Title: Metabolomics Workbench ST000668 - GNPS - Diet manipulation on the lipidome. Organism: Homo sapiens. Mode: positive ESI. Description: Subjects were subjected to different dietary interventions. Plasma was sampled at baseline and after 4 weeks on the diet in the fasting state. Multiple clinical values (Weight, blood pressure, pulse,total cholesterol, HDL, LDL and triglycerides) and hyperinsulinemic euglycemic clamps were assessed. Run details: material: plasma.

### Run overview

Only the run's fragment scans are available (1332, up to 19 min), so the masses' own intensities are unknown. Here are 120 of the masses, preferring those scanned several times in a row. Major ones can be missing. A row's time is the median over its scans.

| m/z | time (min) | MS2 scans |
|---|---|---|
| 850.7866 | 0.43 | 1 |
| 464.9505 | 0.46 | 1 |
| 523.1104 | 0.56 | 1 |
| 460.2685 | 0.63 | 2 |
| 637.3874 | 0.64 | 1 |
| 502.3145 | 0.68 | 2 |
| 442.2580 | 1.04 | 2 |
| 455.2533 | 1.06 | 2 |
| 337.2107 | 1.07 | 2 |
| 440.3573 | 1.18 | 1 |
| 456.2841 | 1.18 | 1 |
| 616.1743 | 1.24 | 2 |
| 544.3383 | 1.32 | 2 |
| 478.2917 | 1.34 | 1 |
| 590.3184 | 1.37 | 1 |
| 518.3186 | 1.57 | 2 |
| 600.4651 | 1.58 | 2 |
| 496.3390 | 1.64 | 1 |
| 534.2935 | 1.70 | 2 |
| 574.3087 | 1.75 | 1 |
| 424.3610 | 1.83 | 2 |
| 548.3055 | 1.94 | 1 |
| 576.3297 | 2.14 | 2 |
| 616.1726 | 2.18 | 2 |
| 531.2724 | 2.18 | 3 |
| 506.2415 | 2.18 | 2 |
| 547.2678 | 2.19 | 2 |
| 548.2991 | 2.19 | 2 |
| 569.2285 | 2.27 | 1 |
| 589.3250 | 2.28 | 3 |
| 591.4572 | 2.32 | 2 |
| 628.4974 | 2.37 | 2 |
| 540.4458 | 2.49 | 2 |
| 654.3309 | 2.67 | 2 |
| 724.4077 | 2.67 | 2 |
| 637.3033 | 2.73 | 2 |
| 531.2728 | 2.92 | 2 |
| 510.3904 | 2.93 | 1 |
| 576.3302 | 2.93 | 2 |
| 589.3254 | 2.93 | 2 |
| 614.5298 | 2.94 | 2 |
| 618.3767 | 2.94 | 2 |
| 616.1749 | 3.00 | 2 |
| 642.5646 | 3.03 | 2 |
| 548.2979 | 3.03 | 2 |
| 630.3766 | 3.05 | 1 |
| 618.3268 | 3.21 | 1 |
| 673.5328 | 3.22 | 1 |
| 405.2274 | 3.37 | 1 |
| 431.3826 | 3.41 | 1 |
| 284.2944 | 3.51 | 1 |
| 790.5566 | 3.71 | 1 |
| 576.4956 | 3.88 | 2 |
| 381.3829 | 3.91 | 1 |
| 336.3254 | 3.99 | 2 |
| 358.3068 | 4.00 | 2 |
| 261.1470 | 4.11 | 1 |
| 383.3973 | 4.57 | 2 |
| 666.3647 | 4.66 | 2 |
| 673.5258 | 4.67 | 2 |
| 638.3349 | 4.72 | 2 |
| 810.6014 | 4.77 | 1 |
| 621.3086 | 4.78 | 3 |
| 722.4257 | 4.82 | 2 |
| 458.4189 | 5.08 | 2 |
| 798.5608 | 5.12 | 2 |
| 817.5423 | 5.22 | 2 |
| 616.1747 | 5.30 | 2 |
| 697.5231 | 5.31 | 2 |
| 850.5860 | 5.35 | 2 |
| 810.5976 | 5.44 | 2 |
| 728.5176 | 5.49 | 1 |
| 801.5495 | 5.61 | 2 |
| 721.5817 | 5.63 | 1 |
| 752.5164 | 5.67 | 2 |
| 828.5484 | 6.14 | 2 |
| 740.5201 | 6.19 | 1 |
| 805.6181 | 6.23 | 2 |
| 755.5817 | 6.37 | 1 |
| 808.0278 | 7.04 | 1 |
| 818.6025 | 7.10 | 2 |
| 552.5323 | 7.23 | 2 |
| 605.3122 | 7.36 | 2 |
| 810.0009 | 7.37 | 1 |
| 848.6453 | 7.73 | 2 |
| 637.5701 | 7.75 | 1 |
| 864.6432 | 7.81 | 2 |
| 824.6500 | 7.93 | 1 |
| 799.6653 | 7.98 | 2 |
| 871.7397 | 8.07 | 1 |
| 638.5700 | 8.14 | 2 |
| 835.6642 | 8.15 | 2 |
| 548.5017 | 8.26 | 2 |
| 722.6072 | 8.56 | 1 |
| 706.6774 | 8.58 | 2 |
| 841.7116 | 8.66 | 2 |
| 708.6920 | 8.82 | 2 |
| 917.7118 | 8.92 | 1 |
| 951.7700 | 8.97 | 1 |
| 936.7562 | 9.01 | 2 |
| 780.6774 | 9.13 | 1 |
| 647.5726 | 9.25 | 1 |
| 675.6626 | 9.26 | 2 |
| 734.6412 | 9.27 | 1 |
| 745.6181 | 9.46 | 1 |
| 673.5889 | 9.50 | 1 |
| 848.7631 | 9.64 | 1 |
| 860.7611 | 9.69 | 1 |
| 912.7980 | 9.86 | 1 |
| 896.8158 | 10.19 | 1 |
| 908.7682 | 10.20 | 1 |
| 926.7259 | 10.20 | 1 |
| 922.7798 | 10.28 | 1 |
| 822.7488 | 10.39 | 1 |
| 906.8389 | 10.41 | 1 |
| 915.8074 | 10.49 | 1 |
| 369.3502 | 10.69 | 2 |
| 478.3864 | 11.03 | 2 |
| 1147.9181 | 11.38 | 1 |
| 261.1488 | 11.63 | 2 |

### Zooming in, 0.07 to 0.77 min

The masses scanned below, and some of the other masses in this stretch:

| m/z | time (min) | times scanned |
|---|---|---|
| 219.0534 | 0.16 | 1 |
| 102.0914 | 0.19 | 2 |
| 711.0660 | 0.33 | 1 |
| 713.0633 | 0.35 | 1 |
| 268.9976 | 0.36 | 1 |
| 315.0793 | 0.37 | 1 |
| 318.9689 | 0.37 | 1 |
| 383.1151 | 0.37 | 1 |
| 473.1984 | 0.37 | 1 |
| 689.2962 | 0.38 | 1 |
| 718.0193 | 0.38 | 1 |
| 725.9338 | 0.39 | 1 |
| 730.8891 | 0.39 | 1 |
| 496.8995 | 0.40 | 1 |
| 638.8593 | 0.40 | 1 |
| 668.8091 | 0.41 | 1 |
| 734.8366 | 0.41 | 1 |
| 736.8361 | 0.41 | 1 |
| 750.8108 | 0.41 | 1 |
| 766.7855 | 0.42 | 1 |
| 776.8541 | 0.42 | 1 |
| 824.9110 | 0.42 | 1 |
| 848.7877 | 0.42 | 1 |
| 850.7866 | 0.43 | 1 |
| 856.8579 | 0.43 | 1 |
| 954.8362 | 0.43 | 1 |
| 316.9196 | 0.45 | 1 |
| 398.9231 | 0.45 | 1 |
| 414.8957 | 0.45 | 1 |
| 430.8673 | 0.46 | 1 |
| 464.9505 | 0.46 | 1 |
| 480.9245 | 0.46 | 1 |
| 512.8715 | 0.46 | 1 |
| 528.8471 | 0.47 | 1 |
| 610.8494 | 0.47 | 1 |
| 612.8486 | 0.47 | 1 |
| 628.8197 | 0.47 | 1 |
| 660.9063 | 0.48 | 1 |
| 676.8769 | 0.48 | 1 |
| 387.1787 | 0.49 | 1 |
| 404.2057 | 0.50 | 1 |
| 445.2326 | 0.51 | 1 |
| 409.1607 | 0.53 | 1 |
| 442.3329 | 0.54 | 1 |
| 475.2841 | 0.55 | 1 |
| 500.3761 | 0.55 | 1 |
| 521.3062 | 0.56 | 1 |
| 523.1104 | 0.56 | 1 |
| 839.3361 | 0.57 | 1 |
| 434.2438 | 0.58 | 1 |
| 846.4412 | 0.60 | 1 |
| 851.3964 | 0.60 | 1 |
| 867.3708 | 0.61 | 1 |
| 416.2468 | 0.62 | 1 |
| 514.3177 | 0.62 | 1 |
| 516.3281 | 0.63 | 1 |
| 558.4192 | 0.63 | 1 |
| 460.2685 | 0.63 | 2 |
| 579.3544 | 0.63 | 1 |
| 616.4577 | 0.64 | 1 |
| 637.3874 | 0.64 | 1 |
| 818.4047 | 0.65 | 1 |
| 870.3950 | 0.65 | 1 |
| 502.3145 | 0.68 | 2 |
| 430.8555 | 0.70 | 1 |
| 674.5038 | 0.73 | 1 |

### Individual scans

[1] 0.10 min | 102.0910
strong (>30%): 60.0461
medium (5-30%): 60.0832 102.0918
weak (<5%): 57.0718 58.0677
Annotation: Best ion formula, uncertain: C5H12NO+. Much of the strong signal is not assigned to this ion.

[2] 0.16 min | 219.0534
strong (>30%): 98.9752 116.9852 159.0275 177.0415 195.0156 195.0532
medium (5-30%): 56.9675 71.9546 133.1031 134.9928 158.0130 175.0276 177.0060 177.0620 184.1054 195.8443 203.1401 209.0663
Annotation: No formula scored well. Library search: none.

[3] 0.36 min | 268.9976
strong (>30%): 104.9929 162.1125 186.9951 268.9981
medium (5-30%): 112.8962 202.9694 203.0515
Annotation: Reads as salt cluster ion (C6H9O6Na4+).

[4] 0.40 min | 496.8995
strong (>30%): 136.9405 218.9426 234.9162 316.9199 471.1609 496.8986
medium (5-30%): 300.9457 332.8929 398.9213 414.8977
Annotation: Likely inorganic or metal-containing ion.

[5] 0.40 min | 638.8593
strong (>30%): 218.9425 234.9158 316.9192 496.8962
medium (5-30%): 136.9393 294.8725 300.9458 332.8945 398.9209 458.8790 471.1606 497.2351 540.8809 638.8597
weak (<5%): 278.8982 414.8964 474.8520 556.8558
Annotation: Likely inorganic or metal-containing ion.

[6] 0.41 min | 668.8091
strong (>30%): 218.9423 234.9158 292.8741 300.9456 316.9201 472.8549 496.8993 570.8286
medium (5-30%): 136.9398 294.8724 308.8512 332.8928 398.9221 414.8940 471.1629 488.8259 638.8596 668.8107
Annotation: Likely inorganic or metal-containing ion.

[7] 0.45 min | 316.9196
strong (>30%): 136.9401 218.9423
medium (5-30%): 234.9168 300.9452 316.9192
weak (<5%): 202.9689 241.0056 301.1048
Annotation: Reads as salt cluster ion (C4H9O8PNaK2+).

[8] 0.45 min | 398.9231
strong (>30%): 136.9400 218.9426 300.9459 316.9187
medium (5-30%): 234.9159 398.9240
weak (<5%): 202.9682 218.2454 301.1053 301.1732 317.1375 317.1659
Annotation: Likely inorganic or metal-containing ion.

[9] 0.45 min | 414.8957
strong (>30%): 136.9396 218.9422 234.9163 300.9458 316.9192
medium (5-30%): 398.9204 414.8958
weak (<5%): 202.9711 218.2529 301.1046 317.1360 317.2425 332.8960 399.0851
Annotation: Likely inorganic or metal-containing ion.

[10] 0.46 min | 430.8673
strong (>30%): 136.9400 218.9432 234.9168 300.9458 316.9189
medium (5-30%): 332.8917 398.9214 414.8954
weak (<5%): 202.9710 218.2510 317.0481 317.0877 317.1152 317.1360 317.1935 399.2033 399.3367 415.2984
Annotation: Likely inorganic or metal-containing ion.

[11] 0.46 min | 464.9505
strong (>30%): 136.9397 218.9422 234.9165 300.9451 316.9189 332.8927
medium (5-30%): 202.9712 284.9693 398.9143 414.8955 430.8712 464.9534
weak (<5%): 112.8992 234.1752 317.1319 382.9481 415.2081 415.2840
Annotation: Likely inorganic or metal-containing ion.

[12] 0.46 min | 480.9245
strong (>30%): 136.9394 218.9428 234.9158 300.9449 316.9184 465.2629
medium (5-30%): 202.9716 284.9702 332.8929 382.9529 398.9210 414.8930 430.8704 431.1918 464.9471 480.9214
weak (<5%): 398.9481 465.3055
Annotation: Likely inorganic or metal-containing ion.

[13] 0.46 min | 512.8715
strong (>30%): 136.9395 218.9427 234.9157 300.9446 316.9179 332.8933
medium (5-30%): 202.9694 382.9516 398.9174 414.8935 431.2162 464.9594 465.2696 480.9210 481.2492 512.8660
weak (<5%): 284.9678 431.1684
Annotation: Likely inorganic or metal-containing ion.

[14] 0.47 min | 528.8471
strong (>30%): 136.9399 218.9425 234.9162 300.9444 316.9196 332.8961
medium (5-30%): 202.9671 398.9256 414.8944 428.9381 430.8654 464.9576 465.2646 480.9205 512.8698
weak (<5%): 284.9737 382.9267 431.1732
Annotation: Likely inorganic or metal-containing ion.

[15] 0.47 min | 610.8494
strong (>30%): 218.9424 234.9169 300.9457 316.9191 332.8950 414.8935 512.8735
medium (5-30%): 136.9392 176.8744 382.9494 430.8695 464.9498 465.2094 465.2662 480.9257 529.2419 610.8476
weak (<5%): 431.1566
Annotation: Likely inorganic or metal-containing ion.

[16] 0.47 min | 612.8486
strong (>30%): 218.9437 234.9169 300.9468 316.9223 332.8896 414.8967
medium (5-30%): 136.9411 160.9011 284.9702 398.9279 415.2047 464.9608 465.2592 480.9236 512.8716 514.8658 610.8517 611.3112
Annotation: Likely inorganic or metal-containing ion.

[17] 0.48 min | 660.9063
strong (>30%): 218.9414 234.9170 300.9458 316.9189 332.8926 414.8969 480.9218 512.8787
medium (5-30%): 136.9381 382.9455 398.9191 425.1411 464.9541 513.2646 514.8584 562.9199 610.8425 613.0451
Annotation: Likely inorganic or metal-containing ion. A better scan would help confirm this.

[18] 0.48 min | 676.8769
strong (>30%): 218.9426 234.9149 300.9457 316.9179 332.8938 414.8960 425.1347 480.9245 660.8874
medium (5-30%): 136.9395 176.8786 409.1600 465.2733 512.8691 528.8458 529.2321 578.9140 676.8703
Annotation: Likely inorganic or metal-containing ion. A better scan would help confirm this.

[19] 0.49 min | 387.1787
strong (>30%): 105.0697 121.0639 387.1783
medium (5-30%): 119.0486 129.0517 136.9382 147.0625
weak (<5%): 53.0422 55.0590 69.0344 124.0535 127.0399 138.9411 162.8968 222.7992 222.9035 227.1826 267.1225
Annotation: Likely formula C22H26O6 ([M+H]+, ion C22H27O6+). A better scan would help confirm this.
Candidates for C22H26O6 [M+H]+, with the chance of each: Cc1ccc(C2OC3COC(c4ccc(C)cc4)OC3C(C(O)CO)O2)cc1 0.43; something else 0.57

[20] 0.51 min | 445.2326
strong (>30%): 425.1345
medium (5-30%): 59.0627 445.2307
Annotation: Best ion formula, uncertain: C24H33N2O6+. Another ion of the same compound would help confirm this. Much of the strong signal is not assigned to this ion.

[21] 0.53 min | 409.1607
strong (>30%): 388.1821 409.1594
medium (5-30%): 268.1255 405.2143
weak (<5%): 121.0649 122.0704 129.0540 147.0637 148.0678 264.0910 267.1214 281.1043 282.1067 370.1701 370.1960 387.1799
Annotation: Comes out with scan 19, and together they fit one molecule, C22H26O6, as [M+H]+ there and [M+Na]+ here. The ion is then C22H26NaO6+.

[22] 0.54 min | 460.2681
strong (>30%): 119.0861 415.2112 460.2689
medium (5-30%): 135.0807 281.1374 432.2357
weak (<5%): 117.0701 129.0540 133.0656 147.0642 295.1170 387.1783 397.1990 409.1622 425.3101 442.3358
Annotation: Mass differences fit C2H7N to 415.2112. Assigned product ions: 415.2112 C24H31O6+, 119.0861 C9H11+. Best ion formula, uncertain: C26H38NO6+.

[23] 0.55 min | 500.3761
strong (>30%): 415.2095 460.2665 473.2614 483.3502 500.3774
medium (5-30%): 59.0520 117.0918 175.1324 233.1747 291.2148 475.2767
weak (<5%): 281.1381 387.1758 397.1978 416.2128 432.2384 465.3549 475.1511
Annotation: Mass differences fit NH3 to 483.3502. Peaks explained: 483.3502 C24H51O9+, 233.1747 C12H25O4+, 175.1324 C9H19O3+. Best ion formula, uncertain: C24H54NO9+. Much of the strong signal is not assigned to this ion.

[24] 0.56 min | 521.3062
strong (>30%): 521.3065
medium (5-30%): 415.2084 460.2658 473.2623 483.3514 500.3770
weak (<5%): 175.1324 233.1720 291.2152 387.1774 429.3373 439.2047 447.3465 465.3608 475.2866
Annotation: Best ion formula, uncertain: C24H50KO9+. Another ion of the same compound would help confirm this.

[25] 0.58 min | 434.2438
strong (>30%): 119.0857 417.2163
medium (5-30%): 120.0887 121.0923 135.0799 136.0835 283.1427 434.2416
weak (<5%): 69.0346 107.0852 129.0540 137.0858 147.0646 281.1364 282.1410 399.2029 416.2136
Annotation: By mass alone: 119.0857 C9H11+. Formula candidates: C26H32N3O3+, score 0.21. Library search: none.

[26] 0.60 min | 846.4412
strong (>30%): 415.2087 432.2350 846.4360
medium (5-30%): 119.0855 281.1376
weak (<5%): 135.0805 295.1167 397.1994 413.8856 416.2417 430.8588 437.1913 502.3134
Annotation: Best ion formula, uncertain: C48H64NO12+. Another ion of the same compound would help confirm this.

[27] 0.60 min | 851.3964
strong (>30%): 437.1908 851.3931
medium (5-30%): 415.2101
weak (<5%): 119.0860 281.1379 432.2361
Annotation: Best ion formula, uncertain: C48H60NaO12+. A better scan would help confirm this.

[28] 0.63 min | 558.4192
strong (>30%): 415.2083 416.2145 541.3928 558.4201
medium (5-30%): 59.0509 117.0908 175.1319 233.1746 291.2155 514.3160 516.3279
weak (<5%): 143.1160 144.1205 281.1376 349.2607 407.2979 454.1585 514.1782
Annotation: Mass differences fit NH3 to 541.3928. Best ion formula, uncertain: C27H60NO10+. A better scan would help confirm this. Much of the strong signal is not assigned to this ion.

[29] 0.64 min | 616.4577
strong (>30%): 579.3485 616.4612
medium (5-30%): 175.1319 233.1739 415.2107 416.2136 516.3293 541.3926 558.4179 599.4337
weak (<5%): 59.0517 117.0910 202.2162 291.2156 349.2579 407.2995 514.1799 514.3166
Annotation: Mass differences fit NH3 to 599.4337. Best ion formula, uncertain: C30H66NO11+. A better scan would help confirm this.

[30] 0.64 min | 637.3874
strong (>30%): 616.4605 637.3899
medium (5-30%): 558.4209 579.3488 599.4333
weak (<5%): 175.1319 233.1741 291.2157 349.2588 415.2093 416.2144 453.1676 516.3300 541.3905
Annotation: Best ion formula, uncertain: C30H62KO11+. Another ion of the same compound would help confirm this.

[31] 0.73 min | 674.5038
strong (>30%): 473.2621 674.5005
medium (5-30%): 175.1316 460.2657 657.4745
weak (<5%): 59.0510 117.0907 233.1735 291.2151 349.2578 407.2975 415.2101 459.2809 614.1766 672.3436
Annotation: Formula candidates: C39H68N3O6+, score 0.27. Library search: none.

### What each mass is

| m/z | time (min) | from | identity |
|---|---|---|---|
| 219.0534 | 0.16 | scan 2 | unknown |
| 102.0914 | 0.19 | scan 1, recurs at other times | tentatively C5H12NO+ (the spectrum may be mixed) (perhaps background, or a peak's tail) |
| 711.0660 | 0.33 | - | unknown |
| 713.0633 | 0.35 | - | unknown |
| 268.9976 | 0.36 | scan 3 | probably a salt cluster ion |
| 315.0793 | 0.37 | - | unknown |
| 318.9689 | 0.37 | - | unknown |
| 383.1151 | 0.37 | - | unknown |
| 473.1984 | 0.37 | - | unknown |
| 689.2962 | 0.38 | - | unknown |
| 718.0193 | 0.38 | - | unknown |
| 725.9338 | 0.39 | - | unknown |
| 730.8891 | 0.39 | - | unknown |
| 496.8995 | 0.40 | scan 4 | probably an inorganic or metal-containing ion |
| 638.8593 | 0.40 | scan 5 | probably an inorganic or metal-containing ion |
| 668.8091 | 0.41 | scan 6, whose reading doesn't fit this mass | unknown |
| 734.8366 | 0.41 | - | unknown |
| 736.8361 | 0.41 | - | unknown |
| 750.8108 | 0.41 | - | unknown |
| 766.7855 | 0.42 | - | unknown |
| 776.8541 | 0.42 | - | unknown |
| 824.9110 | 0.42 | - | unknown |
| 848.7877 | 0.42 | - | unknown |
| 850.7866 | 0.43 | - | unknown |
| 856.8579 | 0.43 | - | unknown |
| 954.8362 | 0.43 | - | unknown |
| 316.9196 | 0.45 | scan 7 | probably a salt cluster ion |
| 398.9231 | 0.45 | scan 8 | probably an inorganic or metal-containing ion |
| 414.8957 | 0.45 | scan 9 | probably an inorganic or metal-containing ion |
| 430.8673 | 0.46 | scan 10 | probably an inorganic or metal-containing ion |
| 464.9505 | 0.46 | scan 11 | probably an inorganic or metal-containing ion |
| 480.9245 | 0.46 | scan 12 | probably an inorganic or metal-containing ion |
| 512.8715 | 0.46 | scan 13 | probably an inorganic or metal-containing ion |
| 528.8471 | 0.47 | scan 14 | probably an inorganic or metal-containing ion |
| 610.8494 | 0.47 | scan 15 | probably an inorganic or metal-containing ion |
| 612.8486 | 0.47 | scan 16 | probably an inorganic or metal-containing ion |
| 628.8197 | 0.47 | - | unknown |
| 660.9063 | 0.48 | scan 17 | probably an inorganic or metal-containing ion |
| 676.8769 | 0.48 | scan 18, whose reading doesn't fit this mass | unknown |
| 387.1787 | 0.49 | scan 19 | probably C22H26O6 [M+H]+ |
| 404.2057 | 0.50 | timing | probably [M+NH4]+ of the molecule that gives 387.1787 (C22H26O6) |
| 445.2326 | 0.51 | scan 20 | tentatively C24H33N2O6+ (the spectrum may be mixed) |
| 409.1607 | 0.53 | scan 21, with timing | probably [M+Na]+ of the molecule that gives 387.1787 (C22H26O6) |
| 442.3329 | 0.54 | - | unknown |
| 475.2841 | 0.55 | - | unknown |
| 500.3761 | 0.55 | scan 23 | tentatively C24H54NO9+ (the spectrum may be mixed) |
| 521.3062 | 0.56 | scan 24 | tentatively C24H50KO9+ |
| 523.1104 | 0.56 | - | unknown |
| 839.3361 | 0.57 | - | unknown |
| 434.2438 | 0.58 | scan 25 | unknown |
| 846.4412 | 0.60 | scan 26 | tentatively C48H64NO12+ |
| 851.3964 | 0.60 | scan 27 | tentatively C48H60NaO12+ |
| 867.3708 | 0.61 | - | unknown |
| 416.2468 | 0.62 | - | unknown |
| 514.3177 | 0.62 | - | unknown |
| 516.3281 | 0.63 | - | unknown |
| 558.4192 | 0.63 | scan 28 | tentatively C27H60NO10+ (the spectrum may be mixed) |
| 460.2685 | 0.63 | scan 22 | tentatively C26H38NO6+ |
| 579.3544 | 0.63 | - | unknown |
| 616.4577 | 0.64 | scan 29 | tentatively C30H66NO11+ |
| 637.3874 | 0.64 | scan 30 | tentatively C30H62KO11+ |
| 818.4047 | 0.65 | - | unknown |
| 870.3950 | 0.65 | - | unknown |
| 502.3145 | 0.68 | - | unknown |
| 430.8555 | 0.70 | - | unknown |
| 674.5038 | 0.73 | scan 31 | unknown |

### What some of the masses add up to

- At 0.49 min, 3 masses probably come from one molecule, C22H26O6: 387.1787 [M+H]+, 409.1607 [M+Na]+ and 404.2057 [M+NH4]+.